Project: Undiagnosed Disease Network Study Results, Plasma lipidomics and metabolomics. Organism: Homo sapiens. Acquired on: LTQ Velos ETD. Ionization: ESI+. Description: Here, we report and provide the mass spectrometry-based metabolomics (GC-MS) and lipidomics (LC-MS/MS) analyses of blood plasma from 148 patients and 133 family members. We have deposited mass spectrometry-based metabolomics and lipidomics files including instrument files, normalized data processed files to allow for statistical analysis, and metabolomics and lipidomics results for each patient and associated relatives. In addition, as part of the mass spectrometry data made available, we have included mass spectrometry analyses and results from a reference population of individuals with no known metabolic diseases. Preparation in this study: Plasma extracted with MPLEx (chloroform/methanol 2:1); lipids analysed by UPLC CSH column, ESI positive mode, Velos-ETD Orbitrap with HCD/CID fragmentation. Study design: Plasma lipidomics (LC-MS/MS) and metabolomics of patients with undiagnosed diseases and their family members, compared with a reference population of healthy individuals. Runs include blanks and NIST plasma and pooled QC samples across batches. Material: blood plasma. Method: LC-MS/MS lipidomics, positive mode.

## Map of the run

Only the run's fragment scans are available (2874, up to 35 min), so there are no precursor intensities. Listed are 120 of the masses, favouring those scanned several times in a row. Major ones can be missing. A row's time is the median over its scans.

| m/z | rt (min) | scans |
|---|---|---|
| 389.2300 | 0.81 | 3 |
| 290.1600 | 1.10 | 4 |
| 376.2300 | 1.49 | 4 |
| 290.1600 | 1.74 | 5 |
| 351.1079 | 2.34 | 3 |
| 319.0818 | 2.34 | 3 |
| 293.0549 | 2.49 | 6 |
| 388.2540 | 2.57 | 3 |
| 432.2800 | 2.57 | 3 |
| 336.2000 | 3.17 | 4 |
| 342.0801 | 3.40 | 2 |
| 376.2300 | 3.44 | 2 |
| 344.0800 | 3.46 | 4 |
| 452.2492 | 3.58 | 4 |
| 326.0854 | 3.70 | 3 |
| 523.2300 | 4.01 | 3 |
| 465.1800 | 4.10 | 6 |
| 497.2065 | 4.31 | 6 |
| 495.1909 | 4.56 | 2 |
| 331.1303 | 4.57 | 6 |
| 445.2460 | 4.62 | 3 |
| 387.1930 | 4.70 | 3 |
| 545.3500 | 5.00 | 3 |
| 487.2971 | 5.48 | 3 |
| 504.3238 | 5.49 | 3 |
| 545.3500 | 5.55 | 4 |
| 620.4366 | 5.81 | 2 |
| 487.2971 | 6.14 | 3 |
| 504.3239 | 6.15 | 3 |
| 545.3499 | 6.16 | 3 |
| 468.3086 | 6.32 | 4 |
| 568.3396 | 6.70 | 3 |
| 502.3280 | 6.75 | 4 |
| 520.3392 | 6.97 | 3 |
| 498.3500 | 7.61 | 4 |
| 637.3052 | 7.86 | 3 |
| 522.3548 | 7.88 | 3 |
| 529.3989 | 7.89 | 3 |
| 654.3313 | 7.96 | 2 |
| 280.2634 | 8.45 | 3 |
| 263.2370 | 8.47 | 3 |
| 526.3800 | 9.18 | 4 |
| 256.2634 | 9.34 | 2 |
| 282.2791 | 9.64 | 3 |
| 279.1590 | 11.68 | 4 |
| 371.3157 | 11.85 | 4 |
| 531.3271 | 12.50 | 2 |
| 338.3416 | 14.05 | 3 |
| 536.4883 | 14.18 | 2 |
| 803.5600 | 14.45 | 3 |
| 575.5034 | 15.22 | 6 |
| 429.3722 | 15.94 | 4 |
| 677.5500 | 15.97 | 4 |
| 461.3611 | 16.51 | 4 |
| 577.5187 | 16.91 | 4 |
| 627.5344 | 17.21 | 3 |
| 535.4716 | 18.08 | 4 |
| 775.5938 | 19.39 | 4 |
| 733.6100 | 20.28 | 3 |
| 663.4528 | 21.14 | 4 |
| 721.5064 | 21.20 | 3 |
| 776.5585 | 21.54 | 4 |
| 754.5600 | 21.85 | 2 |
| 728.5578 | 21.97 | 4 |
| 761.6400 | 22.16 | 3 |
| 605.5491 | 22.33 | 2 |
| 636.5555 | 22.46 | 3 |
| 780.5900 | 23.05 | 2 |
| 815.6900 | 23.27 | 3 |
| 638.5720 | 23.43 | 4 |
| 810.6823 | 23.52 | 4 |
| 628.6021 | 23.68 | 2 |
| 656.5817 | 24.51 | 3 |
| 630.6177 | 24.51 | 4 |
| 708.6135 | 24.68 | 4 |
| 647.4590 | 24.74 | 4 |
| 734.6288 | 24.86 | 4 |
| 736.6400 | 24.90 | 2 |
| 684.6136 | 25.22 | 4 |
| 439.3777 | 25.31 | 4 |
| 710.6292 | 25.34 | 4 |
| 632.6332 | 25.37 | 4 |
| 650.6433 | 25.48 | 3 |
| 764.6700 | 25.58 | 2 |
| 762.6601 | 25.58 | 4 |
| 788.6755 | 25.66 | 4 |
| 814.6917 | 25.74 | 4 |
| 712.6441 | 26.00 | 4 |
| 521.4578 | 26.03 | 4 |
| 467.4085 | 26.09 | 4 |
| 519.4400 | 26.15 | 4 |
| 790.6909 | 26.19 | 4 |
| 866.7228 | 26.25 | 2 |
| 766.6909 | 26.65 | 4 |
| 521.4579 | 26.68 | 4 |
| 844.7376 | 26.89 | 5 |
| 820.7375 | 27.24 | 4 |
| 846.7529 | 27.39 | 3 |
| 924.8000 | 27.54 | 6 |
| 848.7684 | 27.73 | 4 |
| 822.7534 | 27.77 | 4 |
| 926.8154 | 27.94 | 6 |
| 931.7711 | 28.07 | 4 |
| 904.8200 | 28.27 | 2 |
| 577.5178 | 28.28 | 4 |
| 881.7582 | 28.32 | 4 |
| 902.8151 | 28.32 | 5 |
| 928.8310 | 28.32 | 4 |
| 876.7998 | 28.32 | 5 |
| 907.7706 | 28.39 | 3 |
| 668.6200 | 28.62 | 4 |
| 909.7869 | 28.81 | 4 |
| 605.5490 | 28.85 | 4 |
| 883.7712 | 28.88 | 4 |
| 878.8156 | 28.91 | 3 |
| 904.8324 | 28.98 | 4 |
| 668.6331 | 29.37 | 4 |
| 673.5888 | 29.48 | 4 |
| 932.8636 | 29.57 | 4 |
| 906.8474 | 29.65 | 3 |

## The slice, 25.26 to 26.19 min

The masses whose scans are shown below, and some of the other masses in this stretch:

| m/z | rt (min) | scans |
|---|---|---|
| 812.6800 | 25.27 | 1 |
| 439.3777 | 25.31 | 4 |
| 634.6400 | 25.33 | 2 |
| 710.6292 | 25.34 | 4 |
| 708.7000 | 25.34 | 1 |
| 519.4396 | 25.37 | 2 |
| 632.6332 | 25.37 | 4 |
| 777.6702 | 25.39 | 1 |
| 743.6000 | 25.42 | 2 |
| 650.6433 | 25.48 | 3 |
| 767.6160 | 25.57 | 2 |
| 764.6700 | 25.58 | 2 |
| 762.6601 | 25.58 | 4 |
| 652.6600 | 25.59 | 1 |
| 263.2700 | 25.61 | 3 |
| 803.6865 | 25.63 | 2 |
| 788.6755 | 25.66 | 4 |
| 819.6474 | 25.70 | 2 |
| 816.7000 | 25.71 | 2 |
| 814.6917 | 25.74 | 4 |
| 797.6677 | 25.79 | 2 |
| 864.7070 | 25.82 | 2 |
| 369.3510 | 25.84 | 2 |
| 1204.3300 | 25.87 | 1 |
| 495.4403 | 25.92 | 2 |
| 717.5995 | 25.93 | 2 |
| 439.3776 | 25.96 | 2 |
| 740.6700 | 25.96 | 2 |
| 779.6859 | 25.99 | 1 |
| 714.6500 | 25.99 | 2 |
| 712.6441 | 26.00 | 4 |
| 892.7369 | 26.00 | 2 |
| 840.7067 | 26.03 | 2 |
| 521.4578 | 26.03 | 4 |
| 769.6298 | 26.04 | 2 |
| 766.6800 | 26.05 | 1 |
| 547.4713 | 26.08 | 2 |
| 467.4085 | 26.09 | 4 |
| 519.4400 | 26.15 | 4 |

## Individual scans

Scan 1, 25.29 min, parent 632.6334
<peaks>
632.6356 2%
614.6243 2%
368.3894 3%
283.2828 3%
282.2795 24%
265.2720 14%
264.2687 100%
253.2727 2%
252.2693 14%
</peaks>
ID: Assigned product ions: 282.2795 C18H36NO+, 264.2687 C18H34N+. ceramide; Cer 18:1;O2/24:0; C42H83NO3; [M+H-H2O]+. Double-bond positions are not determined.

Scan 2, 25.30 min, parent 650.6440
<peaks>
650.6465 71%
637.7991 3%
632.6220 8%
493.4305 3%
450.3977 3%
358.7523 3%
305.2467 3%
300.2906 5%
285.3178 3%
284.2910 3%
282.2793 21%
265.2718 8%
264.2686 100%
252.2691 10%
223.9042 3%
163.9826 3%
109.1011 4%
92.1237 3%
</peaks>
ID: Assigned product ions: 300.2906 C18H38NO2+, 282.2793 C18H36NO+, 264.2686 C18H34N+, 252.2691 C17H34N+, 109.1011 C8H13+. ceramide; Cer 18:1;O2/24:0; C42H83NO3; [M+H]+.

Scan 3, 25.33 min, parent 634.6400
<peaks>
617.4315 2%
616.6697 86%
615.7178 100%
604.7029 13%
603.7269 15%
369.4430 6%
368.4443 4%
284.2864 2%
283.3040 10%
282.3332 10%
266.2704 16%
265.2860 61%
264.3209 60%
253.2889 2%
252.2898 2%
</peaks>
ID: The ion is C42H82NO2+. The selected precursor is its M+2 isotope peak.

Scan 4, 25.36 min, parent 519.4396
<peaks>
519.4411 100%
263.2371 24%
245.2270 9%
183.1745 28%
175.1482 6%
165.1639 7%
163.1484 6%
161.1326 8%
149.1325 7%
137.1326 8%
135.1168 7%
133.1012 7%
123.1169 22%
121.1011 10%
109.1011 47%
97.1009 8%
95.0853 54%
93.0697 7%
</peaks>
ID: Assigned ions: 183.1745 C12H23O+, 109.1011 C8H13+, 95.0853 C7H11+. The ion is C33H59O4+. Estimated probability 0.94. Class: Glycerolipids.

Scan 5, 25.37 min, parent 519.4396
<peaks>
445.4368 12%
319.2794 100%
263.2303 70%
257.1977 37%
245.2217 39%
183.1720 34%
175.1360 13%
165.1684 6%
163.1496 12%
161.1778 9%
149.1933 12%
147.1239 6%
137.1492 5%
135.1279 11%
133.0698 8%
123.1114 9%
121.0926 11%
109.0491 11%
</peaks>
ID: The ion is C33H59O4+. A better scan would help confirm this. Some main peaks are unassigned, so the spectrum may be mixed.

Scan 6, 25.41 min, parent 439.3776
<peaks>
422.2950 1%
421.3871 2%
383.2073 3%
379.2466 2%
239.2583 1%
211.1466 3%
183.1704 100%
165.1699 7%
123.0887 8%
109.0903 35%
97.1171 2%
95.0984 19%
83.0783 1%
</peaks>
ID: Best ion formula, uncertain: C27H51O4+. A better scan would help confirm this. Some main peaks are unassigned, so the spectrum may be mixed.

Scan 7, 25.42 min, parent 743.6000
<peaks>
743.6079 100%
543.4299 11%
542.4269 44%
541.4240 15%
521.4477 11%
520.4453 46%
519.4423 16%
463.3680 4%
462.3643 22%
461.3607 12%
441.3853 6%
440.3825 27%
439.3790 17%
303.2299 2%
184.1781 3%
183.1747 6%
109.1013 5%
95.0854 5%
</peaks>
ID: By mass alone: 109.1013 C8H13+, 95.0854 C7H11+. Formula: undetermined. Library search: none.

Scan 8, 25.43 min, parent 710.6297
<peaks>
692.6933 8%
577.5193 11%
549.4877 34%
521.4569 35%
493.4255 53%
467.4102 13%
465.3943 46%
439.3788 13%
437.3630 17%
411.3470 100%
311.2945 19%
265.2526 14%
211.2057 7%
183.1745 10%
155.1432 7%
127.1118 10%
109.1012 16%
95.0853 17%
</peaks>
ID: Peaks explained: 493.4255 C31H57O4+, 411.3470 C25H47O4+. triacylglycerol; TG 40:1; C43H80O6; [M+NH4]+.

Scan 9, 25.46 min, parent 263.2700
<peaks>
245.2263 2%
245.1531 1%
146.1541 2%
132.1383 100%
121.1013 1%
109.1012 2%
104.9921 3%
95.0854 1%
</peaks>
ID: Best ion formula, uncertain: C14H35N2O2+. Estimated probability 0.74.

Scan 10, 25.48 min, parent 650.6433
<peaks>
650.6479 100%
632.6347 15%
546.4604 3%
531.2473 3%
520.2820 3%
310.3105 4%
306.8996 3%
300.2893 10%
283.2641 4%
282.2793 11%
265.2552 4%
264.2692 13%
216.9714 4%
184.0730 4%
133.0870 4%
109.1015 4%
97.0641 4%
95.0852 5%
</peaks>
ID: Lipid: Cer 18:1;O2/24:0 (C42H83NO3, [M+H]+).

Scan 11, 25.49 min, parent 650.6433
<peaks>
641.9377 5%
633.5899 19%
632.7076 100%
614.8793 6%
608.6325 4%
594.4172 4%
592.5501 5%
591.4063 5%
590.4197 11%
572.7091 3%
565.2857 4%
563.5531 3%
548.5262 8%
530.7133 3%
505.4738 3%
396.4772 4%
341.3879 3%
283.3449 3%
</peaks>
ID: The ion is C42H84NO3+. A better scan would help confirm this.

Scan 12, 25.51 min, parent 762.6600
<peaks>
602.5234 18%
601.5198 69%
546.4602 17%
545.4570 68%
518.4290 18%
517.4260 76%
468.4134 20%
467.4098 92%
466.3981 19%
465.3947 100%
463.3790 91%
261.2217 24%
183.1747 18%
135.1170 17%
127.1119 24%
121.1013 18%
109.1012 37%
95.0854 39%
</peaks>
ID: triacylglycerol; TG 44:3; C47H84O6; [M+NH4]+.

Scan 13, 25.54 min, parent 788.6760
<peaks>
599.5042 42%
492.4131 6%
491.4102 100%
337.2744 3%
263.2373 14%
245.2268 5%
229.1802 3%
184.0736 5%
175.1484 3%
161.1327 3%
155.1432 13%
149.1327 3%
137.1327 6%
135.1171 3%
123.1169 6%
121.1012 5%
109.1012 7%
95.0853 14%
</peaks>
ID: triacylglycerol; TG 46:4; C49H86O6; [M+NH4]+.

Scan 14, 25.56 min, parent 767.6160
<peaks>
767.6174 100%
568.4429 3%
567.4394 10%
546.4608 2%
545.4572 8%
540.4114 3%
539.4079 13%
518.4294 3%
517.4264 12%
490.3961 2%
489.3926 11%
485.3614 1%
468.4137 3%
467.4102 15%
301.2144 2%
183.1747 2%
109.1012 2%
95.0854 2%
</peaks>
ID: Elutes with scan 12, and the two masses fit one molecule, C47H84O6, as [M+NH4]+ there and [M+Na]+ here. That would make the ion C47H84NaO6+.

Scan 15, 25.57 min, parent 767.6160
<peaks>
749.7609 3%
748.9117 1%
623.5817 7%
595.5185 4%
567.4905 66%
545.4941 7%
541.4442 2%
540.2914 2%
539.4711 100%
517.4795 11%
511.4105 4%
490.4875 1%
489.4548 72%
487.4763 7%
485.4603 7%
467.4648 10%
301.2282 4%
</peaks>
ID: Comes out with scan 12, and together they fit one molecule, C47H84O6, as [M+NH4]+ there and [M+Na]+ here. So this ion is probably C47H84NaO6+.

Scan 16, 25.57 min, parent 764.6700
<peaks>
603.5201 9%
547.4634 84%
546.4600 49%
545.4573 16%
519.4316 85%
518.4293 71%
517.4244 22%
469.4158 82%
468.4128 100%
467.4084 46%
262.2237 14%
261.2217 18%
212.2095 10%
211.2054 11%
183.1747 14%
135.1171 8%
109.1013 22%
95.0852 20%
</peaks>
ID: By mass alone: 135.1171 C10H15+, 109.1013 C8H13+, 95.0852 C7H11+. Formula: undetermined. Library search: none.

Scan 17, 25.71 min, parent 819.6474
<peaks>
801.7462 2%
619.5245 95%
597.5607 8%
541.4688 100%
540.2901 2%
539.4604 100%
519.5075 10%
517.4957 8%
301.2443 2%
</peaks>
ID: The ion is C51H88NaO6+. A better scan would help confirm this.

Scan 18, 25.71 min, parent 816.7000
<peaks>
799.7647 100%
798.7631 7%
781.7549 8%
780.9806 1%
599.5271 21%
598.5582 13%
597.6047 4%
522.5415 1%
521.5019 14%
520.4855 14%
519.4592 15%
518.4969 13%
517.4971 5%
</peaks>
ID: Best ion formula, uncertain: C47H96N2O6P+. The selected precursor is its M+1 isotope peak.

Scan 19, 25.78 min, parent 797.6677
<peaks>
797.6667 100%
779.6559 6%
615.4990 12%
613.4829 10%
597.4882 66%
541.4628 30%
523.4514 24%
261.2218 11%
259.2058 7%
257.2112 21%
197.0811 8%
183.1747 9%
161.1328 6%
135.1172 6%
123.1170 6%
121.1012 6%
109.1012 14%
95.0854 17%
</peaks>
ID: By mass alone: 135.1172 C10H15+, 123.1170 C9H15+, 121.1012 C9H13+, 109.1012 C8H13+, 95.0854 C7H11+. Formula: undetermined. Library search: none.

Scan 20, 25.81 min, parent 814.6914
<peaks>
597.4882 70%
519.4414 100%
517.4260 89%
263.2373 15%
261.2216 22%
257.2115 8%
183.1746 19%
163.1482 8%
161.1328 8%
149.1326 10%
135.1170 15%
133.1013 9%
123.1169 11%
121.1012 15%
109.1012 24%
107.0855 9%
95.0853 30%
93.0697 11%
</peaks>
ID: triacylglycerol; TG 48:5; C51H88O6; [M+NH4]+.

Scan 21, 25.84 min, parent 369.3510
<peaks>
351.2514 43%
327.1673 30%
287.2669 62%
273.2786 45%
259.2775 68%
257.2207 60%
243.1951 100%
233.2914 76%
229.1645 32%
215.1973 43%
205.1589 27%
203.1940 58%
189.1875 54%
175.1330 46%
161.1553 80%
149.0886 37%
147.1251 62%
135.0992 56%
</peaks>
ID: Best ion formula, uncertain: C27H45+. A better scan would help confirm this. Some main peaks are unassigned, so the spectrum may be mixed.

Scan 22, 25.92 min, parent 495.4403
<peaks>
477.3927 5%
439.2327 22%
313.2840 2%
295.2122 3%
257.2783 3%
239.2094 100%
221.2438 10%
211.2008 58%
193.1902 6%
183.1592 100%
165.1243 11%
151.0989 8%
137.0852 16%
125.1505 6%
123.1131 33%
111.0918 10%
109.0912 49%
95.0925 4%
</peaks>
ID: The ion is C31H59O4+. A better scan would help confirm this. Some main peaks are unassigned, so the spectrum may be mixed.

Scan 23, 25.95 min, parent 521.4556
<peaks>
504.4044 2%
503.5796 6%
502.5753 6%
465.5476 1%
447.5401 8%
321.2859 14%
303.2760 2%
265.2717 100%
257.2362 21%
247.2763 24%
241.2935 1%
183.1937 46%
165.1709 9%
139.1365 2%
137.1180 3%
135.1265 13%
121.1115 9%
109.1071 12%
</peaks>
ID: The ion is C33H61O4+. A better scan would help confirm this. Some main peaks are unassigned, so the spectrum may be mixed.

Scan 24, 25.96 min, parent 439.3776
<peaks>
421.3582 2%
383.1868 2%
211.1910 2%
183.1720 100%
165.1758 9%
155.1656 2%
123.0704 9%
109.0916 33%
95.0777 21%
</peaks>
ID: Best ion formula, uncertain: C27H51O4+. A better scan would help confirm this. Some main peaks are unassigned, so the spectrum may be mixed.

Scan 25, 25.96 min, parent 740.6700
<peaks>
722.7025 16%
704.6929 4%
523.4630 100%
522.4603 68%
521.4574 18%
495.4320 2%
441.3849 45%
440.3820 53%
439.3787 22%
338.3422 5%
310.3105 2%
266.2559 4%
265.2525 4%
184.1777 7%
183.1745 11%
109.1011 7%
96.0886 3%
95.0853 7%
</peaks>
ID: By mass alone: 109.1011 C8H13+, 95.0853 C7H11+. Formula: undetermined. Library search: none.

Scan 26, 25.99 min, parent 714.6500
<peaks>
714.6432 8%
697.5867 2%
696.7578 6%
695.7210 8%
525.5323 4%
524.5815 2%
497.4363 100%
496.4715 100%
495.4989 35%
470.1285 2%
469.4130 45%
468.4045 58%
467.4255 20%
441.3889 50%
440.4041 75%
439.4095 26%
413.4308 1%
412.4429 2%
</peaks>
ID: Best ion formula, uncertain: C43H86NO6+. The selected precursor is its M+2 isotope peak.

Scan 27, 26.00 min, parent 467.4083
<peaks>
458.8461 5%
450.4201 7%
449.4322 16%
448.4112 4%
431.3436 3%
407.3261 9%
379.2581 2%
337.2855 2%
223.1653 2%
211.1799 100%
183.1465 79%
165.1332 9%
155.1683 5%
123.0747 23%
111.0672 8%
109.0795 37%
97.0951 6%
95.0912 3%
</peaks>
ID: Best ion formula, uncertain: C29H55O4+. A better scan would help confirm this. Some main peaks are unassigned, so the spectrum may be mixed.

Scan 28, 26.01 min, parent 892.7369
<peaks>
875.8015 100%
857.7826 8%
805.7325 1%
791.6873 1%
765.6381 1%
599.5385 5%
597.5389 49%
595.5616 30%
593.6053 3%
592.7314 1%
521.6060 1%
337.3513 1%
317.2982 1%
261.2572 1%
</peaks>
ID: Best ion formula, uncertain: C57H98NO6+. Some main peaks are unassigned, so the spectrum may be mixed.

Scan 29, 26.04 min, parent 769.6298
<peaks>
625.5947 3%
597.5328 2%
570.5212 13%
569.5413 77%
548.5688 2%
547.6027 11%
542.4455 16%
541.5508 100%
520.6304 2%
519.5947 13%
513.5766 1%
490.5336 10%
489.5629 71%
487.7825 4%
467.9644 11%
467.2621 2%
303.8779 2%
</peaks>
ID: The ion is C47H86NaO6+. A better scan would help confirm this.

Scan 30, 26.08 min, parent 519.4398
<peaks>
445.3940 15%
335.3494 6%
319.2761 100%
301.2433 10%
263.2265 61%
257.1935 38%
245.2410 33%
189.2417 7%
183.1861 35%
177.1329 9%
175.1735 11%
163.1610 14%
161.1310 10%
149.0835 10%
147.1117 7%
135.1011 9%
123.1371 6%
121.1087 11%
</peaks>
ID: The ion is C33H59O4+. A better scan would help confirm this. Some main peaks are unassigned, so the spectrum may be mixed.

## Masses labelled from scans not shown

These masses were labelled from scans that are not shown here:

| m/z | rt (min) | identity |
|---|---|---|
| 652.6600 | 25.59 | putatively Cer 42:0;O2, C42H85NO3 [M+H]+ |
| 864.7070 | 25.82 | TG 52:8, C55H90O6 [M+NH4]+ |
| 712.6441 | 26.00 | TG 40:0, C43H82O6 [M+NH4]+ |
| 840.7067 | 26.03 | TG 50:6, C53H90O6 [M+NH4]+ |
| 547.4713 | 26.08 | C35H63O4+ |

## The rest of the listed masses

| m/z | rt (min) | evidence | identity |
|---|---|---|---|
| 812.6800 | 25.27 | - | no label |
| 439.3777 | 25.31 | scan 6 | tentatively C27H51O4+ (the spectrum may be mixed) |
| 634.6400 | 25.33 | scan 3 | perhaps an isotope peak of C42H82NO2+ |
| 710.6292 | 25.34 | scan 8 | TG 40:1, C43H80O6 [M+NH4]+ |
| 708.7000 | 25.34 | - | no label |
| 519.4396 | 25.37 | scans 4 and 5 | C33H59O4+ |
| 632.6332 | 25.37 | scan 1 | Cer 18:1;O2/24:0, C42H83NO3 [M+H-H2O]+ |
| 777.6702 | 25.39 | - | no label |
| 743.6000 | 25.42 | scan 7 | no label |
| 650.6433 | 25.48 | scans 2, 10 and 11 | Cer 18:1;O2/24:0, C42H83NO3 [M+H]+ |
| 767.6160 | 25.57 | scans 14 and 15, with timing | probably [M+Na]+ of the molecule that gives 762.6601 (TG 44:3) |
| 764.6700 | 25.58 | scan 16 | no label |
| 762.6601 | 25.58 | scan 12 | TG 44:3, C47H84O6 [M+NH4]+ |
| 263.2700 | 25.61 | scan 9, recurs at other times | tentatively C14H35N2O2+ (perhaps background, or a peak's tail) |
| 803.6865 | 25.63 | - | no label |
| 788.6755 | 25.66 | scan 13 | TG 46:4, C49H86O6 [M+NH4]+ |
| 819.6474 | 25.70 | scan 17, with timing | probably [M+Na]+ of the molecule that gives 814.6917 (TG 48:5) |
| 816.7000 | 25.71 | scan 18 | perhaps an isotope peak of C47H96N2O6P+ |
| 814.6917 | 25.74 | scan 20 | TG 48:5, C51H88O6 [M+NH4]+ |
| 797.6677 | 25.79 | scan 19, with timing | probably [M+H]+ of the molecule that gives 814.6917 (TG 48:5) |
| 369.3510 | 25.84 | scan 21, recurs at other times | tentatively C27H45+ (the spectrum may be mixed) (perhaps background, or a peak's tail) |
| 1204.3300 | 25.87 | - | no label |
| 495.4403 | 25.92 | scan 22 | probably C31H59O4+ (the spectrum may be mixed) |
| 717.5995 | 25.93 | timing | probably [M+Na]+ of the molecule that gives 712.6441 (TG 40:0) |
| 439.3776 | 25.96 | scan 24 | tentatively C27H51O4+ (the spectrum may be mixed) |
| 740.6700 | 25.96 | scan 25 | no label |
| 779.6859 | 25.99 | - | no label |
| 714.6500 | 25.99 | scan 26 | perhaps an isotope peak of C43H86NO6+ |
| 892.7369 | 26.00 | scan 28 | tentatively C57H98NO6+ (the spectrum may be mixed) |
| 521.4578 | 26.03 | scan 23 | probably C33H61O4+ (the spectrum may be mixed) |
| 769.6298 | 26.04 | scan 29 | probably C47H86NaO6+ |
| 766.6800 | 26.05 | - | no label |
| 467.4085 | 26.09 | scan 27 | tentatively C29H55O4+ (the spectrum may be mixed) |
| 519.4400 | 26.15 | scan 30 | probably C33H59O4+ (the spectrum may be mixed) |

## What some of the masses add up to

- At 25.58 min, 2 masses probably come from one molecule, TG 44:3 (C47H84O6): 762.6601 [M+NH4]+ and 767.6160 [M+Na]+.
- At 25.74 min, 3 masses probably come from one molecule, TG 48:5 (C51H88O6): 814.6917 [M+NH4]+, 797.6677 [M+H]+ and 819.6474 [M+Na]+.
- At 26.00 min, 2 masses probably come from one molecule, TG 40:0 (C43H82O6): 712.6441 [M+NH4]+ and 717.5995 [M+Na]+.